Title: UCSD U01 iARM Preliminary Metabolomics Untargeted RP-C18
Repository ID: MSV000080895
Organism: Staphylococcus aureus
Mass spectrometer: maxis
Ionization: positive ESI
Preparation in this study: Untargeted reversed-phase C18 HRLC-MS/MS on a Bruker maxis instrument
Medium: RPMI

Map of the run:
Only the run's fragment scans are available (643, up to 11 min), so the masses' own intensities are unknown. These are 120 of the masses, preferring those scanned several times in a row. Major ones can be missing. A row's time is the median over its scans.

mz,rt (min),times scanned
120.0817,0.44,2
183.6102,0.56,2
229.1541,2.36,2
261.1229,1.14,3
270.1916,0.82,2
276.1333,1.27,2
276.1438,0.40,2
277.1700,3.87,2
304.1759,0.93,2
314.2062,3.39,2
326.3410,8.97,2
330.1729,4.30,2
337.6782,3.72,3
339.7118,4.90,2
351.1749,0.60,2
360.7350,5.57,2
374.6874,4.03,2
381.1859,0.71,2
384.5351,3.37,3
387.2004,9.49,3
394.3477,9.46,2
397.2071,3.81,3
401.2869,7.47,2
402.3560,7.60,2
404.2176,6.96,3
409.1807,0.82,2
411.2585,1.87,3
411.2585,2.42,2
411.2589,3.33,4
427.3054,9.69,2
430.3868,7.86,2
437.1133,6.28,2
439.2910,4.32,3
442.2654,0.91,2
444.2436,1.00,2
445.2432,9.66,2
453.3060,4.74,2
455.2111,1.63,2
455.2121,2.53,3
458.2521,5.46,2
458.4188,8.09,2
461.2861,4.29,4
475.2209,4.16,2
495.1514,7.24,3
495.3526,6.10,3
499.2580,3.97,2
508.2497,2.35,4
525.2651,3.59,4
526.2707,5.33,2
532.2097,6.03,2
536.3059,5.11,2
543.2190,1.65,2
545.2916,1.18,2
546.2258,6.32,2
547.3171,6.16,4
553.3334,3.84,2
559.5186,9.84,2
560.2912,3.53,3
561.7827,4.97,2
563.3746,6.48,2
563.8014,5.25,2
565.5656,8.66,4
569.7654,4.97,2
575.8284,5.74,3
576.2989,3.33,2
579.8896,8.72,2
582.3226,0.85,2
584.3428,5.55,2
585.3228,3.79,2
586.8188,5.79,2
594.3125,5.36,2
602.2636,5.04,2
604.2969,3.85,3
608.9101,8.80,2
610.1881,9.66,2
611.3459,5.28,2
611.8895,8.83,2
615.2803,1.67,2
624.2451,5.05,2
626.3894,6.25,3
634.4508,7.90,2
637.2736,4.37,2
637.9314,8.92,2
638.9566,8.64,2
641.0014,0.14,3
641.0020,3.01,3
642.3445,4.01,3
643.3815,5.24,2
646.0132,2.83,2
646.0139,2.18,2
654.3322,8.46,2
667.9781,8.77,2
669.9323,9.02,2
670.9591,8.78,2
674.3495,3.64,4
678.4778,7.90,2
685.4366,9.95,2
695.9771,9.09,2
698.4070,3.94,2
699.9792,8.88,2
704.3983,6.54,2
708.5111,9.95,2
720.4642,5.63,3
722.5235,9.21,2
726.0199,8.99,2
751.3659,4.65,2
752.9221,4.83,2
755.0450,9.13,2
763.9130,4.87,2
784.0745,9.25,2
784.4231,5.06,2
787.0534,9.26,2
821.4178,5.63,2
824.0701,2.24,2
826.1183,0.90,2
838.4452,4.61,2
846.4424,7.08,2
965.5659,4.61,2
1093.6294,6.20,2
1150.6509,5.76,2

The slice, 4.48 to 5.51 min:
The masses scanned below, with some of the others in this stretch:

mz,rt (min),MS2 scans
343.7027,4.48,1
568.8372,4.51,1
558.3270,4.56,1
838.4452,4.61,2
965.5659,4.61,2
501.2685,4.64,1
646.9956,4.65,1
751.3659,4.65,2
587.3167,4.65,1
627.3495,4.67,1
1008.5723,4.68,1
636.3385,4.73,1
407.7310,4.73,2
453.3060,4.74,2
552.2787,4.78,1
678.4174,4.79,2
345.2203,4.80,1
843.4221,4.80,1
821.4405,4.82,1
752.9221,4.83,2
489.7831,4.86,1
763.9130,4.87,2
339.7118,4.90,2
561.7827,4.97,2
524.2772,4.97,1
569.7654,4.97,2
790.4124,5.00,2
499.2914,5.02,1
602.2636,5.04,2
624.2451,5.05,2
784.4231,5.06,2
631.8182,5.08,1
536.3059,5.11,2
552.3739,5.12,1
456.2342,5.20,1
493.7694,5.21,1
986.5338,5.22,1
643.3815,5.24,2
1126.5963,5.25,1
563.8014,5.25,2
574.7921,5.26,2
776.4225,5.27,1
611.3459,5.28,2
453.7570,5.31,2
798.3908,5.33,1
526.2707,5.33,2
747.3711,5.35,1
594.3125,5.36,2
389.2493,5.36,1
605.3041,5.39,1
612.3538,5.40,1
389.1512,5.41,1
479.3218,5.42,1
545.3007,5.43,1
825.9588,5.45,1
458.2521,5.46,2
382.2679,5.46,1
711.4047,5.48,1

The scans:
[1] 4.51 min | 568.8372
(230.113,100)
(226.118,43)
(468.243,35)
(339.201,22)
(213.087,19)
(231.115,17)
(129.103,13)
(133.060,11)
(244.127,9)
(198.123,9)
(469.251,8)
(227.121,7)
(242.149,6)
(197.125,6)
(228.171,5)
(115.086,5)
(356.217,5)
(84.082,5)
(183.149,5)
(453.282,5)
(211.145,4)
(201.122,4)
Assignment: Low-mass fragments fit 115.086 C5H11N2O+, 84.082 C5H10N+.

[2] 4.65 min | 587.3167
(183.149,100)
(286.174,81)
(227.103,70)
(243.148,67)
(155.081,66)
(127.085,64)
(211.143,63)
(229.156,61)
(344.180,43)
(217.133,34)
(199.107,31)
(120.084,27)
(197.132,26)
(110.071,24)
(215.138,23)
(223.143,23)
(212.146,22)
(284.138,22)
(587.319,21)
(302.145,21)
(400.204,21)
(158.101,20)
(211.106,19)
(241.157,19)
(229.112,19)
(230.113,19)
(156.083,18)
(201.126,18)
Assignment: Ion C29H43N6O7+, likely [M+H]+ of C29H42N6O7; structure open. Confidence 0.88. Class: Polypeptides. A better scan would help confirm this.
Peak assignments:
110.071 C5H8N3+
183.149 C10H19N2O+
197.132 C15H17+
199.107 C9H15N2O3+
229.156 C11H21N2O3+
230.113 C9H16N3O4+
286.174 C8H24N5O6+
302.145 C11H20N5O5+
344.180 C15H26N3O6+
587.319 precursor

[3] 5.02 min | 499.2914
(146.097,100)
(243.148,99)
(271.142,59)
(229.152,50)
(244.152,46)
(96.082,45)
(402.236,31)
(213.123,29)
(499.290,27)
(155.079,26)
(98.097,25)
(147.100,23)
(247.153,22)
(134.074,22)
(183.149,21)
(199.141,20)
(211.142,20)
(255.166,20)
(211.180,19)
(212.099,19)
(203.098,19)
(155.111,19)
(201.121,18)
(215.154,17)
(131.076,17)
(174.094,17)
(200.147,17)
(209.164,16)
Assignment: Ion C27H39N4O5+, likely [M+H]+ of C27H38N4O5; structure open. A better scan would help confirm this. Confidence 0.81.
Peak assignments:
96.082 C6H10N+
98.097 C6H12N+
146.097 C10H12N+
174.094 C11H12NO+
183.149 C10H19N2O+
211.180 C12H23N2O+
215.154 C14H19N2+
247.153 C12H23O5+
255.166 C8H23N4O5+
402.236 C22H32N3O4+
499.290 precursor

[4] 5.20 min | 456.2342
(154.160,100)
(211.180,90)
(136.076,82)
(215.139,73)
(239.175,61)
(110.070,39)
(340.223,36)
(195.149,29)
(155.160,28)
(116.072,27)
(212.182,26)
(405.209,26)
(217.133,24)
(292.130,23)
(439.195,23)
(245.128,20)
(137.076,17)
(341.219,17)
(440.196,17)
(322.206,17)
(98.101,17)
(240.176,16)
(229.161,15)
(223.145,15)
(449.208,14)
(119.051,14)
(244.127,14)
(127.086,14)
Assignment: Tentative formulas, best first: C21H34N3O8+, score 0.09. Low-mass fragments fit 154.160 C10H20N+, 116.072 C5H10NO2+.

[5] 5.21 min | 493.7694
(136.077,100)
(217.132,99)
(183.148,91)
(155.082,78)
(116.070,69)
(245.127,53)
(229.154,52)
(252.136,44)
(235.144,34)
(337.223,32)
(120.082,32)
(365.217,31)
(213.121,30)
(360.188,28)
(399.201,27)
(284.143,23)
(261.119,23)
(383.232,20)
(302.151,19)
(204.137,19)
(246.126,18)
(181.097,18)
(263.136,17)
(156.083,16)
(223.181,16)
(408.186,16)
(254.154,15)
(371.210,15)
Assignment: Low-mass fragments fit 116.070 C5H10NO2+.

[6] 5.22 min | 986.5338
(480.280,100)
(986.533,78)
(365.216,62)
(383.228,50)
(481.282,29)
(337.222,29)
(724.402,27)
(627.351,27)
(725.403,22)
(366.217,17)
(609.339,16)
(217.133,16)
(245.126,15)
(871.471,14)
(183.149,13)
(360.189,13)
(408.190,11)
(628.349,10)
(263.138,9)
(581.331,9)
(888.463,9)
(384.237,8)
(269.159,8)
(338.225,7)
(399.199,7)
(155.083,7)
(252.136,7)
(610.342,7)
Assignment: [M+H]+ of C51H71N9O11; a weak lead is CCC(C)C(NC(=O)C1CCCN1C(=O)CNC(=O)C1CCCN1C(=O)C(Cc1ccccc1)NC(=O)C1CCCN1C(=O)C(Cc1ccc(O)cc1)NC(=O)C(N)C(C)C)C(=O)N1CCCC1C(=O)O or something close to it. Confidence 0.51. Class: Carboxylic acids and derivatives.
Peak assignments:
155.083 C7H11N2O2+
183.149 C10H19N2O+
252.136 C12H18N3O3+
986.533 precursor

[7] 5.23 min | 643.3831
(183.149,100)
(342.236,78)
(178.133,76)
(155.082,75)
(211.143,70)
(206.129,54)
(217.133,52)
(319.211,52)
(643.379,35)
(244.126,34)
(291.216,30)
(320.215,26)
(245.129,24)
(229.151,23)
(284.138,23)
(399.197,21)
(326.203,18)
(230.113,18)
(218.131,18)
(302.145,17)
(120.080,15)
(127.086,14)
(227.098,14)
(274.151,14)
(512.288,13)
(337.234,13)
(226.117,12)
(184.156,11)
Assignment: Ion C33H51N6O7+, likely [M+H]+ of C33H50N6O7; structure open. Confidence 0.80. Class: Polypeptides.
Peak assignments:
120.080 C8H10N+
127.086 C6H11N2O+
155.082 C7H11N2O2+
183.149 C10H19N2O+
184.156 C8H18N5+
206.129 C11H16N3O+
217.133 C13H17N2O+
227.098 C5H15N4O6+
230.113 C9H16N3O4+
244.126 C5H18N5O6+
245.129 C14H17N2O2+
274.151 C10H20N5O4+
320.215 C21H26N3+
326.203 C11H28N5O6+
342.236 C12H32N5O6+
643.379 precursor
Chance of each structure for C33H50N6O7 [M+H]+:
CCC(C)C(NC(=O)C(NC(=O)C1CCCN1C(=O)C(Cc1ccccc1)NC(=O)C1CCCN1C(=O)CN)C(C)CC)C(=O)O, p=0.09
CCC(C)C(NC(=O)C1CCCN1C(=O)C(Cc1ccccc1)NC(=O)C1CCCN1C(=O)CN)C(=O)NC(CC(C)C)C(=O)O, p=0.03
something else, p=0.88

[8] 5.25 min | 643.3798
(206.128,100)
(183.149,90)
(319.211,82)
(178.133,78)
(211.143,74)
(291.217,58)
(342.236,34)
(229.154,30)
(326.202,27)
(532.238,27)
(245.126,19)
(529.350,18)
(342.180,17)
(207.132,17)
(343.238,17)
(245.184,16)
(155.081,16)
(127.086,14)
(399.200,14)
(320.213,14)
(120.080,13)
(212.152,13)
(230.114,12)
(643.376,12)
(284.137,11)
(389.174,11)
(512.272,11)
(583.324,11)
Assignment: Ion C33H51N6O7+, likely [M+H]+ of C33H50N6O7; structure open. A better scan would help confirm this. Confidence 0.79.
Peak assignments:
120.080 C8H10N+
127.086 C6H11N2O+
155.081 C7H11N2O2+
178.133 C10H16N3+
206.128 C11H16N3O+
212.152 C9H18N5O+
229.154 C11H21N2O3+
230.114 C9H16N3O4+
245.126 C9H17N4O4+
245.184 C12H25N2O3+
342.236 C12H32N5O6+
389.174 C20H25N2O6+
583.324 C30H43N6O6+

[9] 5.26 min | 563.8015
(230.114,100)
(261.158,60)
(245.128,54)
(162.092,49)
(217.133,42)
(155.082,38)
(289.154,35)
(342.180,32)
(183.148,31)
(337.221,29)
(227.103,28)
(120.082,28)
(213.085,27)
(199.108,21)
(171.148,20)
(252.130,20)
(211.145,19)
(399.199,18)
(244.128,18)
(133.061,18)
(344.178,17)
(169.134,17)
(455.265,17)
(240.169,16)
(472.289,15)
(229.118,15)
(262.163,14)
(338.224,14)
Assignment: Not annotated.

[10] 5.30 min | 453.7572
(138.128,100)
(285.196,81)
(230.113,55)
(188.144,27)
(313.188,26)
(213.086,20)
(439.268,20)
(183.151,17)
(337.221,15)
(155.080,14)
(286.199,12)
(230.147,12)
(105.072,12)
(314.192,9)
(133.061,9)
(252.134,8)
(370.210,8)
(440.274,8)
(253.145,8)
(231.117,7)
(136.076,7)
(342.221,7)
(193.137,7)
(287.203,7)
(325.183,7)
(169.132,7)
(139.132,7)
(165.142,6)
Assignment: Not annotated.

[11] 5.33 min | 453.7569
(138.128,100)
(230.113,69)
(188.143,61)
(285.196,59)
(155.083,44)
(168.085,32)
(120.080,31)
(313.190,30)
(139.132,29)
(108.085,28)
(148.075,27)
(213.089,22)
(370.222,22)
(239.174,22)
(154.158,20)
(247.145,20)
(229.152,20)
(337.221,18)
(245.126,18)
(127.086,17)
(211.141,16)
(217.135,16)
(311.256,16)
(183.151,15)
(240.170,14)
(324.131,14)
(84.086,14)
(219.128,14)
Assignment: Low-mass fragments fit 154.158 C10H20N+.

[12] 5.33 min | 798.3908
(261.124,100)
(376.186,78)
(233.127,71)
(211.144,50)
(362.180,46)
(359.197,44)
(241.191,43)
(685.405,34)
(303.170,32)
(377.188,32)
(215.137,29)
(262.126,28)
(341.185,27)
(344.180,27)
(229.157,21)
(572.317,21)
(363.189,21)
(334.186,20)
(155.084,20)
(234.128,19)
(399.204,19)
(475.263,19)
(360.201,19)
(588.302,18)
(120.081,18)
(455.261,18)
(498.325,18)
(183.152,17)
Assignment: Ion C40H56N5O12+, likely [M+H]+ of C40H55N5O12; structure open. A better scan would help confirm this. Confidence 0.74.
Peak assignments:
120.081 C8H10N+
183.152 C10H19N2O+
211.144 C11H19N2O2+
229.157 C11H21N2O3+
241.191 C13H25N2O2+
261.124 C14H17N2O3+

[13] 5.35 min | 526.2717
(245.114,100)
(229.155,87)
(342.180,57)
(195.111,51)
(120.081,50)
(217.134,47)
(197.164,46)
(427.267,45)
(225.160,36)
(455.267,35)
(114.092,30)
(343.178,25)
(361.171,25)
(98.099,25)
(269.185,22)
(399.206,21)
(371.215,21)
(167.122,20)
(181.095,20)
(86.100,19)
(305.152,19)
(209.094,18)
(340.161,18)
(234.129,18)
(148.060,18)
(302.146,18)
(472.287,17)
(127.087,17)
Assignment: No annotation.

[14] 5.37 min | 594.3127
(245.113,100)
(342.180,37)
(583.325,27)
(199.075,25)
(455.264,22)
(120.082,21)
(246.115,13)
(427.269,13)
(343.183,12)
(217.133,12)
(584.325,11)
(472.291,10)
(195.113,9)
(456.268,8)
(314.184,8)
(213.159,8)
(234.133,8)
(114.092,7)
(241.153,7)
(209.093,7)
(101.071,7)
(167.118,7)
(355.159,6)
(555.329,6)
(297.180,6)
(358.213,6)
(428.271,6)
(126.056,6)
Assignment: Low-mass fragments fit 120.082 C8H10N+, 101.071 C4H9N2O+.

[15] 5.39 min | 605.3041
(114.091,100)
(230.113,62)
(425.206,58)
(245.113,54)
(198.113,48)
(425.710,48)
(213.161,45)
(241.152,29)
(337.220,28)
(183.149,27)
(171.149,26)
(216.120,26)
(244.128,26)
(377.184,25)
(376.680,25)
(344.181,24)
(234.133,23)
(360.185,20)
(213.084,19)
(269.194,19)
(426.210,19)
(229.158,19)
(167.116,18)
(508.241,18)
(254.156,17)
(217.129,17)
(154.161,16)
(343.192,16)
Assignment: Low-mass fragments fit 154.161 C10H20N+.

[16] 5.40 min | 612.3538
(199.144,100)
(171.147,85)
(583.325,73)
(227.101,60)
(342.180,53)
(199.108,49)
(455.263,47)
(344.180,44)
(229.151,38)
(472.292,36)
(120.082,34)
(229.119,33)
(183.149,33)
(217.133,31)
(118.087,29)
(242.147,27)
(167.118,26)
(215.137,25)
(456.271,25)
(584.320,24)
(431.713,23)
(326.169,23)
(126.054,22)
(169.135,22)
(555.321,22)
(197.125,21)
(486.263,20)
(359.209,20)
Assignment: Losses from the precursor: C2H4 to 584.320. Low-mass fragments fit 118.087 C5H12NO2+.

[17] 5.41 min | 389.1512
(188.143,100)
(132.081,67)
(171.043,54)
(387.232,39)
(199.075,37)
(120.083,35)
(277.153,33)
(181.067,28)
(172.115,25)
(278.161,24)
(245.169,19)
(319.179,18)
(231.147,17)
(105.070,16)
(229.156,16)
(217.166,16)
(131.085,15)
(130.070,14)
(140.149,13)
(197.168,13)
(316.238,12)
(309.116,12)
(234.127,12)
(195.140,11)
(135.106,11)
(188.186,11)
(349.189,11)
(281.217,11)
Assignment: Ion C20H25N2O4S+, likely [M+H]+ of C20H24N2O4S; structure open. A better scan would help confirm this. Confidence 0.79.
Peak assignments:
105.070 C8H9+
120.083 C8H10N+
130.070 C6H12NS+
131.085 C10H11+
132.081 C9H10N+
188.143 C13H18N+
195.140 C12H19O2+
234.127 C17H16N+
277.153 C15H21N2O3+
Chance of each structure for C20H24N2O4S [M+H]+:
CCOc1ccc2ccccc2c1C(=O)N1CCN(S(=O)(=O)C2CC2)CC1, p=0.35
CCOc1ccc2ccccc2c1C(=O)NCC1NC(C(=O)O)C(C)(C)S1, p=0.13
C=CS(=O)(=O)NCC1CCN(C(=O)c2c(OCC)ccc3ccccc23)C1, p=0.05
something else, p=0.47

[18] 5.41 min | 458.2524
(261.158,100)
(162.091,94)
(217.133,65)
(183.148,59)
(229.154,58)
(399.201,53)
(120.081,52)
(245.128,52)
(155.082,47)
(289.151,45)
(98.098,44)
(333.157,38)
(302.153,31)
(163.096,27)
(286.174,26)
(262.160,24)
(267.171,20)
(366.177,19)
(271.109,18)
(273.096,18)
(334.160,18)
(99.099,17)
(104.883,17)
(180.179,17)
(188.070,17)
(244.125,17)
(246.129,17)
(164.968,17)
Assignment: Low-mass fragments fit 98.098 C6H12N+.

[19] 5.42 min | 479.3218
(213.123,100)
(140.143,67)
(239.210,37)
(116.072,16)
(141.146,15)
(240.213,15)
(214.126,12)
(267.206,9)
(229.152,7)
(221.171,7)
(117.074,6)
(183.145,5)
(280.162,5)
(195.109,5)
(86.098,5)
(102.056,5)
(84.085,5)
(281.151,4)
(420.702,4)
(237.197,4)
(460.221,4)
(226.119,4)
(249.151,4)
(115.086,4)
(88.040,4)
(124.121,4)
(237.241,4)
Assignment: Ion C25H43N4O5+, likely [M+H]+ of C25H42N4O5; structure open. Confidence 0.79.
Peak assignments:
86.098 C5H12N+
88.040 C3H6NO2+
102.056 C4H8NO2+
115.086 C5H11N2O+
116.072 C5H10NO2+
140.143 C9H18N+
195.109 C5H15N4O4+
213.123 C10H17N2O3+
226.119 C10H16N3O3+
237.197 C14H25N2O+
239.210 C14H27N2O+
249.151 C15H21O3+
281.151 C14H21N2O4+

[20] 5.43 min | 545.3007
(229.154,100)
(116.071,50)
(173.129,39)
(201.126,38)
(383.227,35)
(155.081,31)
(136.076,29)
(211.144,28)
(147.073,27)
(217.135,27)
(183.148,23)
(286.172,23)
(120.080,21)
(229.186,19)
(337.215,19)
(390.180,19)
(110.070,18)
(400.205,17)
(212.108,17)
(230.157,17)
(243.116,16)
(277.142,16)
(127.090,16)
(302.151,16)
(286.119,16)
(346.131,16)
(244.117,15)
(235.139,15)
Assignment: Low-mass fragments fit 116.071 C5H10NO2+.

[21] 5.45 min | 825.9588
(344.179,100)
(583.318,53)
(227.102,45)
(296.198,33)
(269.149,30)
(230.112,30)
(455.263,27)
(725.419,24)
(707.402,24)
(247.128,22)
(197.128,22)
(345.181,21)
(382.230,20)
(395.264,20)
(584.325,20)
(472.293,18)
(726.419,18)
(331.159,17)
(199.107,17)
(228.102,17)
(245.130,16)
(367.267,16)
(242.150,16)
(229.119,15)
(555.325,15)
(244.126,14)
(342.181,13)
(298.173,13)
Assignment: Unassigned.

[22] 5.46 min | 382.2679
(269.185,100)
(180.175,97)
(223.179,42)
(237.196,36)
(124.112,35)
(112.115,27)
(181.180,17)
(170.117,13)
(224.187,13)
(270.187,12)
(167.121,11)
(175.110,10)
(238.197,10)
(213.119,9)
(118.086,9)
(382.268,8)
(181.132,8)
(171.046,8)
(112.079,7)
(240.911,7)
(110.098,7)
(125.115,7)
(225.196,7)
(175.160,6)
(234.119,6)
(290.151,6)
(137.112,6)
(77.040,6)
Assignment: Tentative formulas, best first: C20H36N3O4+, score 0.25. Low-mass fragments fit 118.086 C5H12NO2+, 110.098 C7H12N+.

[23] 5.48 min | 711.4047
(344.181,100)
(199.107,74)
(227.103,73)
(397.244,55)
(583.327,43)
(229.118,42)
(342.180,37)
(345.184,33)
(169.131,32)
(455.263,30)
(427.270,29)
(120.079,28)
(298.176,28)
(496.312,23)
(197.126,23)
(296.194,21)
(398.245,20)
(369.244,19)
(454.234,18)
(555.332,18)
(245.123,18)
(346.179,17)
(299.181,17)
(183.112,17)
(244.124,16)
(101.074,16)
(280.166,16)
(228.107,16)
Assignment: Not annotated.

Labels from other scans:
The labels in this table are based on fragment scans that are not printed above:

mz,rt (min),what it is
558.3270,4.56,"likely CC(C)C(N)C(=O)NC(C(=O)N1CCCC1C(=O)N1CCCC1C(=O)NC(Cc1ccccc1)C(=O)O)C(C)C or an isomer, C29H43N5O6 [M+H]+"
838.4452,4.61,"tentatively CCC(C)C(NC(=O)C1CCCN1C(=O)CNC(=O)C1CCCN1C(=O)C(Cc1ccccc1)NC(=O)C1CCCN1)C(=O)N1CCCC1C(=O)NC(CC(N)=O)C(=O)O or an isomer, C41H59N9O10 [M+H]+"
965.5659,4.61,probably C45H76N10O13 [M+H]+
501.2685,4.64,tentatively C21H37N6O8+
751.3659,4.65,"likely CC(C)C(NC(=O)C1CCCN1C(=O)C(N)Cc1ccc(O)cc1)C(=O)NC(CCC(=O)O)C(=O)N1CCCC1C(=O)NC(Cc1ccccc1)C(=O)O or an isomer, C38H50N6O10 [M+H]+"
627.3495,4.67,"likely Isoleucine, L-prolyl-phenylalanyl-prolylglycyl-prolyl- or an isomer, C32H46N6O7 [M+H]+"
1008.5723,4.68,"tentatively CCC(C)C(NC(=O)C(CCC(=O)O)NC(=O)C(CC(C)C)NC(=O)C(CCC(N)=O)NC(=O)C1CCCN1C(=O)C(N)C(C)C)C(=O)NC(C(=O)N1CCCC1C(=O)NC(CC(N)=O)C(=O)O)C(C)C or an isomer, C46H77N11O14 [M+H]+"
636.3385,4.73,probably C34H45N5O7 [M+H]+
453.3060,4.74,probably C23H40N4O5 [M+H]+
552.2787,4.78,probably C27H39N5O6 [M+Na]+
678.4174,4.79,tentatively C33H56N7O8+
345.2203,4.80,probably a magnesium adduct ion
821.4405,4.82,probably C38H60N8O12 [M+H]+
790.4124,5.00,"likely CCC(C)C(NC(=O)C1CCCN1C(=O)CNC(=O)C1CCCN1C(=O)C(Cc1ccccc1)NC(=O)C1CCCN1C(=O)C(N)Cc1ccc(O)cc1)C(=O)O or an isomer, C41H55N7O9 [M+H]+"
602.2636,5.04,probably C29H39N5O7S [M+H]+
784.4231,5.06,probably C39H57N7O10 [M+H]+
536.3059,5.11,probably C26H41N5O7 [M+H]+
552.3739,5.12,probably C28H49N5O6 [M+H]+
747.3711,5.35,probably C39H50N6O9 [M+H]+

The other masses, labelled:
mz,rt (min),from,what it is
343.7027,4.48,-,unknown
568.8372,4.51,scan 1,unknown
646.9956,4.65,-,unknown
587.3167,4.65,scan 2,probably C29H42N6O7 [M+H]+
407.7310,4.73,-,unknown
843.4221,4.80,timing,probably [M+Na]+ of the molecule that gives 821.4405 (C38H60N8O12)
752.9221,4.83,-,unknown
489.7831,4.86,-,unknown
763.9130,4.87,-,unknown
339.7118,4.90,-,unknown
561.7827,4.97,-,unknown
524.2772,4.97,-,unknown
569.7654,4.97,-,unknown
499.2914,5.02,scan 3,probably C27H38N4O5 [M+H]+
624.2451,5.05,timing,probably [M+Na]+ of the molecule that gives 602.2636 (C29H39N5O7S)
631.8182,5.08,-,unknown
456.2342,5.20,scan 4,unknown
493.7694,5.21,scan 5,unknown
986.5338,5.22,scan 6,"tentatively CCC(C)C(NC(=O)C1CCCN1C(=O)CNC(=O)C1CCCN1C(=O)C(Cc1ccccc1)NC(=O)C1CCCN1C(=O)C(Cc1ccc(O)cc1)NC(=O)C(N)C(C)C)C(=O)N1CCCC1C(=O)O or an isomer, C51H71N9O11 [M+H]+"
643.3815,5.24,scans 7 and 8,probably C33H50N6O7 [M+H]+
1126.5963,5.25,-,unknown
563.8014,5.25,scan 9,unknown
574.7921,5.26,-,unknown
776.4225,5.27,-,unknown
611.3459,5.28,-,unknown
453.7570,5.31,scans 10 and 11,unknown
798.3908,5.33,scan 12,probably C40H55N5O12 [M+H]+
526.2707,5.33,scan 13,unknown
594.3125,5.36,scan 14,unknown
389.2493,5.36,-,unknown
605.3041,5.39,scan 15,unknown
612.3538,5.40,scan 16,unknown
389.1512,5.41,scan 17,probably C20H24N2O4S [M+H]+
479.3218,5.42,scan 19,probably C25H42N4O5 [M+H]+
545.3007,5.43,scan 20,unknown
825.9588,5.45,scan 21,unknown
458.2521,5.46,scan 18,unknown
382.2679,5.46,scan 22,unknown
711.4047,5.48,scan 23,unknown

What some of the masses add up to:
- At 4.82 min, 2 masses probably come from one molecule, C38H60N8O12: 821.4405 [M+H]+ and 843.4221 [M+Na]+.
- At 5.04 min, 2 masses probably come from one molecule, C29H39N5O7S: 602.2636 [M+H]+ and 624.2451 [M+Na]+.